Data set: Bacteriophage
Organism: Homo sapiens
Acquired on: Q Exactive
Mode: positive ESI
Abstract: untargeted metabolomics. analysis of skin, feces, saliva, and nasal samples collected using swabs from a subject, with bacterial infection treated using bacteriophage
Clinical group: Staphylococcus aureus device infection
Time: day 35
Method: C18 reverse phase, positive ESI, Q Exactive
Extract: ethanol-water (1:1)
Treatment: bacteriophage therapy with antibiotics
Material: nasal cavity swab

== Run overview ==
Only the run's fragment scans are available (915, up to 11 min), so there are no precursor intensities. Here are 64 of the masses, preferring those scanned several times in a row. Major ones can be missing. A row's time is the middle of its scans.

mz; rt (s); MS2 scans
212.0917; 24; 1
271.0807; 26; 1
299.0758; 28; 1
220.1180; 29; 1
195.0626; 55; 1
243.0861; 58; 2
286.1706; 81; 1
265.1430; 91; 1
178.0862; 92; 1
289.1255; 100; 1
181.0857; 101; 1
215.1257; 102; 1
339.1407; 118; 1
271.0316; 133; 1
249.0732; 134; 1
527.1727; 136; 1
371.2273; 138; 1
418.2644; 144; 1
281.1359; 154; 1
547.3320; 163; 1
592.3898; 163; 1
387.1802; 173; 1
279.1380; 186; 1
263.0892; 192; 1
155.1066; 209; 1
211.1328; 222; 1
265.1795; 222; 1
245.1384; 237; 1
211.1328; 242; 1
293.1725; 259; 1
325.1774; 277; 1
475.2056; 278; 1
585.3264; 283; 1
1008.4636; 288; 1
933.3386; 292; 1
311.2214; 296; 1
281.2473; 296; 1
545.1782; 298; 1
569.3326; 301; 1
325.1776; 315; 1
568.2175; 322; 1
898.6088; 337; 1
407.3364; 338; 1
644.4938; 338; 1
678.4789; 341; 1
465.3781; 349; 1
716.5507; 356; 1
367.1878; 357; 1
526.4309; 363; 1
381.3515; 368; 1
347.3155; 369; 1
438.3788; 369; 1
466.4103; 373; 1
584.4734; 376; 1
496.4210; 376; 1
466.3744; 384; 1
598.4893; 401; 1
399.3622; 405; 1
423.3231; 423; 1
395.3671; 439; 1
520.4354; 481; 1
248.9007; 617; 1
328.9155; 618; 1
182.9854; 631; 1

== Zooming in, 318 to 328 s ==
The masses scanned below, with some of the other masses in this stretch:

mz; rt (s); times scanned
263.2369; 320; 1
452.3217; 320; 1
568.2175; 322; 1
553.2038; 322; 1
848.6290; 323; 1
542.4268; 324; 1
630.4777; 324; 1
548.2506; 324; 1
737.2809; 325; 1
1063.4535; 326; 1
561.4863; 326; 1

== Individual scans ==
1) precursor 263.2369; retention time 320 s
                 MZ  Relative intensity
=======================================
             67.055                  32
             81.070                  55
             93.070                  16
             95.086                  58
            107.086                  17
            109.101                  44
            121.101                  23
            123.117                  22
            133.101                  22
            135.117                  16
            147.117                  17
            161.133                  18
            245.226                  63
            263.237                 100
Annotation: The ion is C18H31O+.
Peak assignments:
- 263.237 C18H31O+ precursor
- 245.226 C18H29+ (H2O lost)
- 161.133 C12H17+
- 147.117 C11H15+
- 135.117 C10H15+
- 133.101 C10H13+
- 123.117 C9H15+
- 121.101 C9H13+
- 109.101 C8H13+
- 107.086 C8H11+
- 95.086 C7H11+
- 93.070 C7H9+
- 81.070 C6H9+
- 67.055 C5H7+

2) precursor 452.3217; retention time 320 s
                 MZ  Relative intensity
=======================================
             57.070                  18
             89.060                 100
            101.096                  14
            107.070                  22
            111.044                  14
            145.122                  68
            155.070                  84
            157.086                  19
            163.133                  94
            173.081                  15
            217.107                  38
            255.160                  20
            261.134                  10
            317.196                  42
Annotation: Likely Bis[2-(2-butoxyethoxy)ethyl] hexandioate, CCCCOCCOCCOC(=O)CCCCC(=O)OCCOCCOCCCC (C22H42O8, [M+NH4]+).
Peak assignments:
- 217.107 C10H17O5+
- 173.081 C8H13O4+
- 163.133 C8H19O3+
- 157.086 C8H13O3+
- 155.070 C8H11O3+
- 145.122 C8H17O2+
- 111.044 C6H7O2+
- 107.070 C4H11O3+
- 101.096 C6H13O+
- 89.060 C4H9O2+
- 57.070 C4H9+
Possible structures for C22H42O8 [M+NH4]+ (probability):
- 71% Bis[2-(2-butoxyethoxy)ethyl] hexandioate, CCCCOCCOCCOC(=O)CCCCC(=O)OCCOCCOCCCC
- 3% bis[2-(2-butoxyethoxy)ethyl] 2-propylpropanedioate, CCCCOCCOCCOC(=O)C(CCC)C(=O)OCCOCCOCCCC
- 26% not listed

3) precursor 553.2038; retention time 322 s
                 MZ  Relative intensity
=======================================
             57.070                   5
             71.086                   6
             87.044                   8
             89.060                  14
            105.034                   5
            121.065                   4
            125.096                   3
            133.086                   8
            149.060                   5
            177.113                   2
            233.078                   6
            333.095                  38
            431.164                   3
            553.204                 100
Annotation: Likely formula C28H34O10 ([M+Na]+, ion C28H34NaO10+). Likely class: Benzene and substituted derivatives. This ion alone may not settle the call.
Peak assignments:
- 553.204 C28H34NaO10+ precursor
- 333.095 C15H18NaO7+
- 233.078 C11H14NaO4+
- 177.113 C8H17O4+
- 149.060 C9H9O2+
- 133.086 C6H13O3+
- 125.096 C8H13O+
- 121.065 C8H9O+
- 105.034 C7H5O+
- 89.060 C4H9O2+
- 87.044 C4H7O2+
- 71.086 C5H11+
- 57.070 C4H9+

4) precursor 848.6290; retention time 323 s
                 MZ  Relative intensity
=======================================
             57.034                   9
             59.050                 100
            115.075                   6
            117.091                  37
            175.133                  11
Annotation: Likely CC(O)COC(C)COC(C)COC(C)COC(C)COC(C)COC(C)COC(C)COC(C)COC(C)COC(C)COC(C)COC(C)COC(C)CO (C42H86O15, [M+NH4]+). Likely class: Organooxygen compounds.
Peak assignments:
- 175.133 C9H19O3+
- 117.091 C6H13O2+
- 115.075 C6H11O2+
- 59.050 C3H7O+
- 57.034 C3H5O+
Possible structures for C42H86O15 [M+NH4]+ (probability):
- 78% CC(O)COC(C)COC(C)COC(C)COC(C)COC(C)COC(C)COC(C)COC(C)COC(C)COC(C)COC(C)COC(C)COC(C)CO
- 22% not listed

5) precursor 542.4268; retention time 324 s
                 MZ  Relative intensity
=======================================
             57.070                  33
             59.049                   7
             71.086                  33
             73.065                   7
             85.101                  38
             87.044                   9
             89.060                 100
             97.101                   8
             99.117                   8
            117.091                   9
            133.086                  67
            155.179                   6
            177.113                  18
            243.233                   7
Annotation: [M+NH4]+ of C27H56O9; a weak lead is CCCCCCCCCCCOCCOCCOCCOCCOCCOCCOCCOCCO or something close to it. Likely class: Organooxygen compounds.
Peak assignments:
- 243.233 C15H31O2+
- 177.113 C8H17O4+
- 155.179 C11H23+
- 133.086 C6H13O3+
- 117.091 C6H13O2+
- 99.117 C7H15+
- 97.101 C7H13+
- 89.060 C4H9O2+
- 87.044 C4H7O2+
- 85.101 C6H13+
- 73.065 C4H9O+
- 71.086 C5H11+
- 59.049 C3H7O+
- 57.070 C4H9+

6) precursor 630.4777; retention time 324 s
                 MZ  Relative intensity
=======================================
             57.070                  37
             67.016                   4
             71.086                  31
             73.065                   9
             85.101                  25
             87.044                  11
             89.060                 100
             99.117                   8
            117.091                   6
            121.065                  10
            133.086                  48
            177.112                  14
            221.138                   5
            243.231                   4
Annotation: [M+NH4]+ of C31H64O11; a weak lead is CCCCCCCCCCCOCCOCCOCCOCCOCCOCCOCCOCCOCCOCCO or something close to it. Likely class: Organooxygen compounds.
Peak assignments:
- 243.231 C15H31O2+
- 221.138 C10H21O5+
- 177.112 C8H17O4+
- 133.086 C6H13O3+
- 121.065 C8H9O+
- 117.091 C6H13O2+
- 99.117 C7H15+
- 89.060 C4H9O2+
- 87.044 C4H7O2+
- 85.101 C6H13+
- 73.065 C4H9O+
- 71.086 C5H11+
- 57.070 C4H9+

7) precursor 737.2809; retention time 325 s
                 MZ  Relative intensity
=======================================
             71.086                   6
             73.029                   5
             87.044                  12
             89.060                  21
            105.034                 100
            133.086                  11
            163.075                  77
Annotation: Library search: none. Candidate ion formulas, none certain: C39H45O14+ 0.60. The first would be C39H44O14 as [M+H]+. If C39H45O14+: assigned ions: 163.075 C10H11O2+, 133.086 C6H13O3+, 105.034 C7H5O+, 89.060 C4H9O2+, 87.044 C4H7O2+, 73.029 C3H5O2+, 71.086 C5H11+.

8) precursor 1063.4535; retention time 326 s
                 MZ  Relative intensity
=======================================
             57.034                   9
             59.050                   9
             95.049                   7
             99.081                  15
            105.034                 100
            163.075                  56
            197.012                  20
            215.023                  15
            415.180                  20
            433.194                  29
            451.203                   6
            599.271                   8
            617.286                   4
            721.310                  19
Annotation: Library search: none. No formula scored well. Small ions: 99.081 C6H11O+, 95.049 C6H7O+, 59.050 C3H7O+, 57.034 C3H5O+.

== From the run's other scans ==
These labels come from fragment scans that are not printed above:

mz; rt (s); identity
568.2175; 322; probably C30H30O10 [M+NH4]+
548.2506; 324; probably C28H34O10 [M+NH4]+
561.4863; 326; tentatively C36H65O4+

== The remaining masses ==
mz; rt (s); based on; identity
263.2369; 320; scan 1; C18H31O+
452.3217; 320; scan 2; likely Bis[2-(2-butoxyethoxy)ethyl] hexandioate, C22H42O8 [M+NH4]+, usually a lab contaminant
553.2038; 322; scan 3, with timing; probably [M+Na]+ of the molecule that gives 548.2506 (C28H34O10)
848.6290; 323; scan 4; likely CC(O)COC(C)COC(C)COC(C)COC(C)COC(C)COC(C)COC(C)COC(C)COC(C)COC(C)COC(C)COC(C)COC(C)CO, C42H86O15 [M+NH4]+, usually a lab contaminant
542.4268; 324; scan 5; tentatively CCCCCCCCCCCOCCOCCOCCOCCOCCOCCOCCOCCO or an isomer, C27H56O9 [M+NH4]+, usually a lab contaminant
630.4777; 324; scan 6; tentatively CCCCCCCCCCCOCCOCCOCCOCCOCCOCCOCCOCCOCCOCCO or an isomer, C31H64O11 [M+NH4]+, usually a lab contaminant
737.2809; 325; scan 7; no label
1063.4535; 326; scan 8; no label

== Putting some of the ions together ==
- At 324 s, 2 masses probably come from one molecule, C28H34O10: 548.2506 [M+NH4]+ and 553.2038 [M+Na]+.